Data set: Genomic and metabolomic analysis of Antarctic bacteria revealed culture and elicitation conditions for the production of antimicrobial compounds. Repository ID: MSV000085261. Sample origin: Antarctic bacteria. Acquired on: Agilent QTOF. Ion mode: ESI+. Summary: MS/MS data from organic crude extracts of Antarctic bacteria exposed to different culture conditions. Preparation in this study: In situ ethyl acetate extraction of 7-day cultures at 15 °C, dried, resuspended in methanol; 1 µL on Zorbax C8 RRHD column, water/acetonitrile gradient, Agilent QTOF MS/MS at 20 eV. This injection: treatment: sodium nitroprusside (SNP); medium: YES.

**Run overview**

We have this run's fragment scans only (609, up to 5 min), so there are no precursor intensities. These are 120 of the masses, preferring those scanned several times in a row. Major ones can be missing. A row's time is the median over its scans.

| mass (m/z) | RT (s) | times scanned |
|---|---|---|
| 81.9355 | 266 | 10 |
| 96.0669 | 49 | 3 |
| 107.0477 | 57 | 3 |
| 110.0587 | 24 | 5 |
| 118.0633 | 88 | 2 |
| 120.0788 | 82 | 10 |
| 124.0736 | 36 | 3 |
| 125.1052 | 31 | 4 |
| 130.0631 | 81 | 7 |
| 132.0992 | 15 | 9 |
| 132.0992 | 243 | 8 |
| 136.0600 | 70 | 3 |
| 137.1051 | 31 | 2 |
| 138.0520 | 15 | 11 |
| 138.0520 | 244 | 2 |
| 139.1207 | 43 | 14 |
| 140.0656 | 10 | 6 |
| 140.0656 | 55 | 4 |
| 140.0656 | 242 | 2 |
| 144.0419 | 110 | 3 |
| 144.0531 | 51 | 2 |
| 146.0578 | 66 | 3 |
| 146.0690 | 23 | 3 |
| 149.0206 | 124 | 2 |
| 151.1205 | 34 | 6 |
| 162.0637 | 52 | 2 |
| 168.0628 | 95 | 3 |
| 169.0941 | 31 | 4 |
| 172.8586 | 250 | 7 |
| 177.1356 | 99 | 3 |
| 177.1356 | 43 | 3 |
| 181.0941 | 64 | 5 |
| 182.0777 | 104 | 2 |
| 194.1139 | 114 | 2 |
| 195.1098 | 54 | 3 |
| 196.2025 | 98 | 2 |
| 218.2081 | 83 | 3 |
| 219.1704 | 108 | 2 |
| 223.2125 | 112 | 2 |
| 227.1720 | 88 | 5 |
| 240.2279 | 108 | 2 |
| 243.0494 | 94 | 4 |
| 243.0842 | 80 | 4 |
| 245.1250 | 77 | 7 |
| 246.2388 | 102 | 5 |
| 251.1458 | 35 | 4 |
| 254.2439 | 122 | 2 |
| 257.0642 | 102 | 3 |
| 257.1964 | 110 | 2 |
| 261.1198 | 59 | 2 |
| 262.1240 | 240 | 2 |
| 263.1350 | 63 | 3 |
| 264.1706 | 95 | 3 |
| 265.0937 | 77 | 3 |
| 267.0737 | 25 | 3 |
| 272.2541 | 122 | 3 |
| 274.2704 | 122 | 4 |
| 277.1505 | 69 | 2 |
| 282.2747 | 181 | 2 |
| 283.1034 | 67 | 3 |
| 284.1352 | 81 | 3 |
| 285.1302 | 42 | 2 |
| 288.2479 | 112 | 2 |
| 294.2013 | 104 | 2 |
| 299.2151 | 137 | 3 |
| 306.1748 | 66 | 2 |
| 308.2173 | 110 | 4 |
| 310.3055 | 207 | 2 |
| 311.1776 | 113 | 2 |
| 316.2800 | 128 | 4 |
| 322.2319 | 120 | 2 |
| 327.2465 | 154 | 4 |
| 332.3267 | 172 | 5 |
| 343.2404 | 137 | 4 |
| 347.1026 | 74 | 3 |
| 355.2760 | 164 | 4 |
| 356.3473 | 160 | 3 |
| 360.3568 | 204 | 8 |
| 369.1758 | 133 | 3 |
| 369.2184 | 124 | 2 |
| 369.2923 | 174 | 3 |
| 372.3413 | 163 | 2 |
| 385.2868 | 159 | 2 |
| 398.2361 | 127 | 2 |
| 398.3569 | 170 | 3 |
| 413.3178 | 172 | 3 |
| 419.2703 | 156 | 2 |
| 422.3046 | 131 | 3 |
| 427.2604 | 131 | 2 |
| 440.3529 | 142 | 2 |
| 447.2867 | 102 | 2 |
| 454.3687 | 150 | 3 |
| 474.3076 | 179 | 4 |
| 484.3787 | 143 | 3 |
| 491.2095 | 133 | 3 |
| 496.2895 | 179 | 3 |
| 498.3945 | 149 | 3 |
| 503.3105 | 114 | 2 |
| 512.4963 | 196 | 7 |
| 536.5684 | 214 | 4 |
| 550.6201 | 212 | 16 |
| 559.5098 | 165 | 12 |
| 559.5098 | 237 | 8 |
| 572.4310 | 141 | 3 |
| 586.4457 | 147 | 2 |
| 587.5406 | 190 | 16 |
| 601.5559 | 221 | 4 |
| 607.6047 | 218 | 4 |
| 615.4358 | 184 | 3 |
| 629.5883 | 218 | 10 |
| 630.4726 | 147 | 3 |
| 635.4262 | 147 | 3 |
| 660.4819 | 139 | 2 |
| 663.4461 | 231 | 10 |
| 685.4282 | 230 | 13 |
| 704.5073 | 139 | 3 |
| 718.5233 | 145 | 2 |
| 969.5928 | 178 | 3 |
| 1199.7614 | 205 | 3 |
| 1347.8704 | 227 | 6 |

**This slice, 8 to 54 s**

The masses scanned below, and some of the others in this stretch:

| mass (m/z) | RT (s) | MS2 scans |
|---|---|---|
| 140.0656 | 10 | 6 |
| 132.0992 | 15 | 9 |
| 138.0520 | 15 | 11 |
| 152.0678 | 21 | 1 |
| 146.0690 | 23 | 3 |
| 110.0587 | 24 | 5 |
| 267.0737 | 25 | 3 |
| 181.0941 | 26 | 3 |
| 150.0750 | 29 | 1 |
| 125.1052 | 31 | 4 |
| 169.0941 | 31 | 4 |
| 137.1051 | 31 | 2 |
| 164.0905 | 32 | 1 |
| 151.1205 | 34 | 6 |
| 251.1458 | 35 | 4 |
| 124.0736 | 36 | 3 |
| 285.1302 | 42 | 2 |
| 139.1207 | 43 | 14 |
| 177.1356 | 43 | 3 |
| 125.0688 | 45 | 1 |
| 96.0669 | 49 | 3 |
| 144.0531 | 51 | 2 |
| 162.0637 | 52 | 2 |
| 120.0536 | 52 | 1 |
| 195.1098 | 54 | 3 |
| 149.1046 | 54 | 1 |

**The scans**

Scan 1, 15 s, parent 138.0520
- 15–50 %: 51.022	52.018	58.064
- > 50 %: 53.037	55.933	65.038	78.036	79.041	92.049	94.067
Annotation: Best ion formula, uncertain: C5H9NNaO2+. This scan alone may not settle the call.
Annotated peaks: 52.018 C3H2N+; 58.064 C3H8N+ (C2HNaO2 lost); 65.038 C5H5+

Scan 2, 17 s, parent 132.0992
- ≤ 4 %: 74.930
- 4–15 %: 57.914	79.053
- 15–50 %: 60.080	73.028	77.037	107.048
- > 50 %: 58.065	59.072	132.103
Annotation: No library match. No confident formula. Low-mass fragments fit 60.080 C3H10N+, 58.065 C3H8N+.

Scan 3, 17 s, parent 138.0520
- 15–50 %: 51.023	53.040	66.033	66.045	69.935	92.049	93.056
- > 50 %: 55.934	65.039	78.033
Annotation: Best ion formula, uncertain: C5H9NNaO2+. This scan alone may not settle the call.
Annotated peaks: 51.023 C4H3+; 53.040 C4H5+ (CH4NNaO2 lost); 65.039 C5H5+; 78.033 C5H4N+

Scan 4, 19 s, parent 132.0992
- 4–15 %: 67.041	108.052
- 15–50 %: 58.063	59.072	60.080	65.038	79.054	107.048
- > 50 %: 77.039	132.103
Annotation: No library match. No confident formula. Low-mass fragments fit 60.080 C3H10N+, 58.063 C3H8N+.

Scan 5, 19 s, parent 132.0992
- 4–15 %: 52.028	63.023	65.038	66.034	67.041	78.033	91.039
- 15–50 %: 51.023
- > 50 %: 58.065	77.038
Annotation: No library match. No confident formula. Low-mass fragments fit 58.065 C3H8N+.

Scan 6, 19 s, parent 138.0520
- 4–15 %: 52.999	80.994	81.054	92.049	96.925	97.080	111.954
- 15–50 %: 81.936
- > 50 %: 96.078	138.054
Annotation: Best ion formula, uncertain: C7H8NO2+. Some main peaks are unassigned, so the spectrum may be mixed.

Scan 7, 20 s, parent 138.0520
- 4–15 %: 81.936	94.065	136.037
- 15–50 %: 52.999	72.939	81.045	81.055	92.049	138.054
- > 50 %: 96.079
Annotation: Best ion formula, uncertain: C5H9NNaO2+. This scan alone may not settle the call. Some main peaks are unassigned, so the spectrum may be mixed.

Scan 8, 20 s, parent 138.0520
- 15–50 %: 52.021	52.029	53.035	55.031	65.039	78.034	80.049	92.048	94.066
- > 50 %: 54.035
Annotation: Best ion formula, uncertain: C5H9NNaO2+. This scan alone may not settle the call.
Annotated peaks: 54.035 C3H4N+ (C2H5NaO2 lost); 65.039 C5H5+; 78.034 C5H4N+; 80.049 C5H6N+; 92.048 C4H7NNa+ (CH2O2 lost)

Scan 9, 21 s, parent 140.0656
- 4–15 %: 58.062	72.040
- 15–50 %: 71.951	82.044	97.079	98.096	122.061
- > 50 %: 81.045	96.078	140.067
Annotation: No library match. No confident formula.

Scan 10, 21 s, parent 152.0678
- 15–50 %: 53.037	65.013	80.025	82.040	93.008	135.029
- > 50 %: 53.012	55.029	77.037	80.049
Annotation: Best ion formula, uncertain: C6H11NNaO2+. This scan alone may not settle the call.
Annotated peaks: 80.049 C5H6N+
Structure candidates for C6H11NO2 [M+Na]+, most likely first: 0.17 Nipecotic acid, O=C(O)C1CCCNC1; 0.04 Isonipecotic acid, O=C(O)C1CCNCC1; 0.79 not listed

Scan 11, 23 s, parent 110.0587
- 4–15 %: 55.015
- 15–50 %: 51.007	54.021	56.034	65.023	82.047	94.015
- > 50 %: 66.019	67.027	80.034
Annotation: Best ion formula, uncertain: C6H8NO+. This scan alone may not settle the call. Some main peaks are unassigned, so the spectrum may be mixed.

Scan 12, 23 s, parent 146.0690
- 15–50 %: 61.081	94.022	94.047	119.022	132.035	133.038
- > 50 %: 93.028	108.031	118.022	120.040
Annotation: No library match. No confident formula.

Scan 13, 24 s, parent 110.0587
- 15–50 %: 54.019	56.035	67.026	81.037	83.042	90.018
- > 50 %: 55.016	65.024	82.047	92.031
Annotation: Composition C6H8NO+; not identified further. This scan alone may not settle the call.

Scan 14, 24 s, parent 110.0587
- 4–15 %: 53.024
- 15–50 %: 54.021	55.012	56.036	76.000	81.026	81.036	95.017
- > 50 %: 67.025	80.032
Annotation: Best ion formula, uncertain: C6H8NO+. This scan alone may not settle the call. Some main peaks are unassigned, so the spectrum may be mixed.

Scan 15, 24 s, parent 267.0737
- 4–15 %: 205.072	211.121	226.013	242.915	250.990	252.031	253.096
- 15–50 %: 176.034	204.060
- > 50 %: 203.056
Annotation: Best ion formula, uncertain: C10H16N2NaO3S+. This scan alone may not settle the call.
Annotated peaks: 176.034 C4H11NNaO3S+ (C6H5N lost)
Structure candidates for C10H16N2O3S [M+Na]+, most likely first: 0.22 Cyclo(L-Pro-OMet), C[S+]([O-])CCC1NC(=O)C2CCCN2C1=O; 0.78 not listed

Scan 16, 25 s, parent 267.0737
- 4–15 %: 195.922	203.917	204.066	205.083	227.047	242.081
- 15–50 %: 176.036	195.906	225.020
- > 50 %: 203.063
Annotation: Best ion formula, uncertain: C10H16N2NaO3S+. This scan alone may not settle the call.

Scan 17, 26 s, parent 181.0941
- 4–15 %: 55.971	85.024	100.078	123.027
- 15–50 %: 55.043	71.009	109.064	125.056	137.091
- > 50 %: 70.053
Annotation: Best ion formula, uncertain: C7H14N2NaO2+. This ion alone may not settle the call.
Annotated peaks: 71.009 CH4NaO2+; 85.024 C2H6NaO2+ (C5H8N2 lost); 109.064 C7H9O+; 125.056 C5H10NaO2+ (C2H4N2 lost)

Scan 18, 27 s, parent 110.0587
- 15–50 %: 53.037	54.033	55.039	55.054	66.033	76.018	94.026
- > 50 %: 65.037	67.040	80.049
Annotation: Composition C6H8NO+; not identified further. This scan alone may not settle the call.
Annotated peaks: 53.037 C4H5+ (C2H3NO lost); 54.033 C3H4N+ (C3H4O lost); 55.054 C4H7+ (C2HNO lost); 65.037 C5H5+ (CH3NO lost); 66.033 C4H4N+ (C2H4O lost); 80.049 C5H6N+ (CH2O lost)

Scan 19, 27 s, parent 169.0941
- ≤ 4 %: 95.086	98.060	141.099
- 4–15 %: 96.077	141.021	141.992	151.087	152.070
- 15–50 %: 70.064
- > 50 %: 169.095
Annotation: Best ion formula, uncertain: C6H14N2NaO2+. This ion alone may not settle the call.
Annotated peaks: 70.064 C4H8N+ (C2H6NNaO2 lost); 96.077 C4H11NNa+ (C2H3NO2 lost); 98.060 C5H8NO+; 141.099 C5H14N2NaO+ (CO lost); 169.095 precursor

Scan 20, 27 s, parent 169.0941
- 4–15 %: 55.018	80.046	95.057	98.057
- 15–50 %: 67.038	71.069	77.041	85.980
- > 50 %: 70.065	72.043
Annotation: Best ion formula, uncertain: C6H14N2NaO2+. This ion alone may not settle the call.
Annotated peaks: 55.018 C3H3O+; 70.065 C4H8N+ (C2H6NNaO2 lost); 72.043 C3H6NO+ (C3H8NNaO lost); 80.046 C3H7NNa+ (C3H7NO2 lost); 95.057 C3H8N2Na+ (C3H6O2 lost); 98.057 C3H9NNaO+ (C3H5NO lost)

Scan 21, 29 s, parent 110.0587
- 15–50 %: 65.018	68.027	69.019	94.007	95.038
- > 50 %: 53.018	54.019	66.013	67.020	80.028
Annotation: Best ion formula, uncertain: C6H8NO+. This scan alone may not settle the call. Some main peaks are unassigned, so the spectrum may be mixed.

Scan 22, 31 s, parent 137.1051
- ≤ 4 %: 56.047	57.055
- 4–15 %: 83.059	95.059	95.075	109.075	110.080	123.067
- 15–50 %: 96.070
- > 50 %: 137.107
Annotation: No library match. No confident formula. Neutral losses: C2H4 to 109.075, C3H6 to 95.059.

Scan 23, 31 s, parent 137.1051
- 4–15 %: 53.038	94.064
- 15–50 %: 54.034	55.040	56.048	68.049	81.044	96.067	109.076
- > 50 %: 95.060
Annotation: C8H13N2+; most likely C8H12N2 as [M+H]+. No structure assigned.
Annotated peaks: 53.038 C4H5+ (C4H8N2 lost); 54.034 C3H4N+ (C5H9N lost); 68.049 C4H6N+ (C4H7N lost); 81.044 C4H5N2+ (C4H8 lost); 94.064 C6H8N+ (C2H5N lost); 95.060 C5H7N2+ (C3H6 lost); 109.076 C6H9N2+ (C2H4 lost)

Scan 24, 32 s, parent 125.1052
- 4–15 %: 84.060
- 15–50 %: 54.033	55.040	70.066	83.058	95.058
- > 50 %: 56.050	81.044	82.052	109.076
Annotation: Best ion formula, uncertain: C7H13N2+.
Annotated peaks: 54.033 C3H4N+ (C4H9N lost); 56.050 C3H6N+ (C4H7N lost); 70.066 C4H8N+ (C3H5N lost); 81.044 C4H5N2+ (C3H8 lost); 109.076 C6H9N2+ (CH4 lost)

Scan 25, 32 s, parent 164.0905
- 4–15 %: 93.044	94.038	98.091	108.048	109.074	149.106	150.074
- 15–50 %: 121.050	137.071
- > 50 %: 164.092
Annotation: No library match. No confident formula.

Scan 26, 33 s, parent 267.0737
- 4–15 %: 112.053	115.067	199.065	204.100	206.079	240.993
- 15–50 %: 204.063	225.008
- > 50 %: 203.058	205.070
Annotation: Best ion formula, uncertain: C10H16N2NaO3S+. This scan alone may not settle the call.
Annotated peaks: 204.100 C10H15NNaO2+ (HNOS lost); 206.079 C9H13NNaO3+ (CH3NS lost)
Structure candidates for C10H16N2O3S [M+Na]+, most likely first: 0.22 Cyclo(L-Pro-OMet), C[S+]([O-])CCC1NC(=O)C2CCCN2C1=O; 0.78 not listed

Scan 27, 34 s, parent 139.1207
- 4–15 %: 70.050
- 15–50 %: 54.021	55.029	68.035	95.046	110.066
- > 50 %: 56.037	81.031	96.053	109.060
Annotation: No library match. No confident formula. Low-mass fragments fit 55.029 C2H3N2+.

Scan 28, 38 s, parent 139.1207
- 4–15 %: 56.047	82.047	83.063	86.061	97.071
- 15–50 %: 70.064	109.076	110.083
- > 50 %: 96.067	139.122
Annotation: C8H15N2+; most likely C8H14N2 as [M+H]+. No structure assigned.
Annotated peaks: 70.064 C4H8N+ (C4H7N lost); 109.076 C6H9N2+ (C2H6 lost); 139.122 precursor

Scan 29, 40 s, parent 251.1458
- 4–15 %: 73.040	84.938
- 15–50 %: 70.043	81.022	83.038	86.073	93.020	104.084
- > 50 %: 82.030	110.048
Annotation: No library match. No confident formula. Low-mass fragments fit 73.040 C2H5N2O+.

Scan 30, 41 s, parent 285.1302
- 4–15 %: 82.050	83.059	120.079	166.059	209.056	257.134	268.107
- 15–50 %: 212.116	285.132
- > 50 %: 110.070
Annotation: Best ion formula, uncertain: C15H17N4O2+.
Annotated peaks: 83.059 C4H7N2+; 110.070 C5H8N3+; 120.079 C8H10N+; 212.116 C13H14N3+ (C2H3NO2 lost); 268.107 C15H14N3O2+ (NH3 lost); 285.132 precursor

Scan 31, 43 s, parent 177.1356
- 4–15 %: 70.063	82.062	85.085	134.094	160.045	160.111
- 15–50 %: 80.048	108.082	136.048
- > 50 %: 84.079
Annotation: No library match. No confident formula. Low-mass fragments fit 84.079 C5H10N+.

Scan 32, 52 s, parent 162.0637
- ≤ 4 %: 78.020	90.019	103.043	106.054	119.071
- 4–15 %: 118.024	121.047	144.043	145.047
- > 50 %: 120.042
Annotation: Best ion formula, uncertain: C8H8N3O+. This scan alone may not settle the call. Some main peaks are unassigned, so the spectrum may be mixed.

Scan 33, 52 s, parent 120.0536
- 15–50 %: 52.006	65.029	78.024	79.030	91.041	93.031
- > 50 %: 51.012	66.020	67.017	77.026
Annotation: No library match. No confident formula.

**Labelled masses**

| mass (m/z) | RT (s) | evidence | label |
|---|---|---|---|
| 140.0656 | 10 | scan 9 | unlabelled |
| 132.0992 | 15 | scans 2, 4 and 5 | unlabelled |
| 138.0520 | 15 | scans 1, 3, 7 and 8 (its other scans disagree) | tentatively C5H9NNaO2+ |
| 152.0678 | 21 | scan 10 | tentatively C6H11NNaO2+ |
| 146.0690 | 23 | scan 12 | unlabelled |
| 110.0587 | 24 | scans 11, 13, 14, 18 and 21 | tentatively C6H8NO+ (the spectrum may be mixed) |
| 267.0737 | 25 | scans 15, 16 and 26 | tentatively C10H16N2NaO3S+ |
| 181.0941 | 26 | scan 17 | tentatively C7H14N2NaO2+ |
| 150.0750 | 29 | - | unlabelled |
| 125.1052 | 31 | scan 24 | tentatively C7H13N2+ |
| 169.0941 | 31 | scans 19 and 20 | tentatively C6H14N2NaO2+ |
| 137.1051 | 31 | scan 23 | probably C8H12N2 [M+H]+ |
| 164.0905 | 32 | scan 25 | unlabelled |
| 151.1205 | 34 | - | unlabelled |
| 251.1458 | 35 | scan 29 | unlabelled |
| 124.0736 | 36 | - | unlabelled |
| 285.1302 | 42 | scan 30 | tentatively C15H17N4O2+ |
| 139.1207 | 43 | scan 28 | probably C8H14N2 [M+H]+ |
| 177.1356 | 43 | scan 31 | unlabelled |
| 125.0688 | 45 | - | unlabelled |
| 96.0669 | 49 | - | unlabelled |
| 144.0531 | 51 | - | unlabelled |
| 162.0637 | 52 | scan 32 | tentatively C8H8N3O+ (the spectrum may be mixed) |
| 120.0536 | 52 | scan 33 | unlabelled |
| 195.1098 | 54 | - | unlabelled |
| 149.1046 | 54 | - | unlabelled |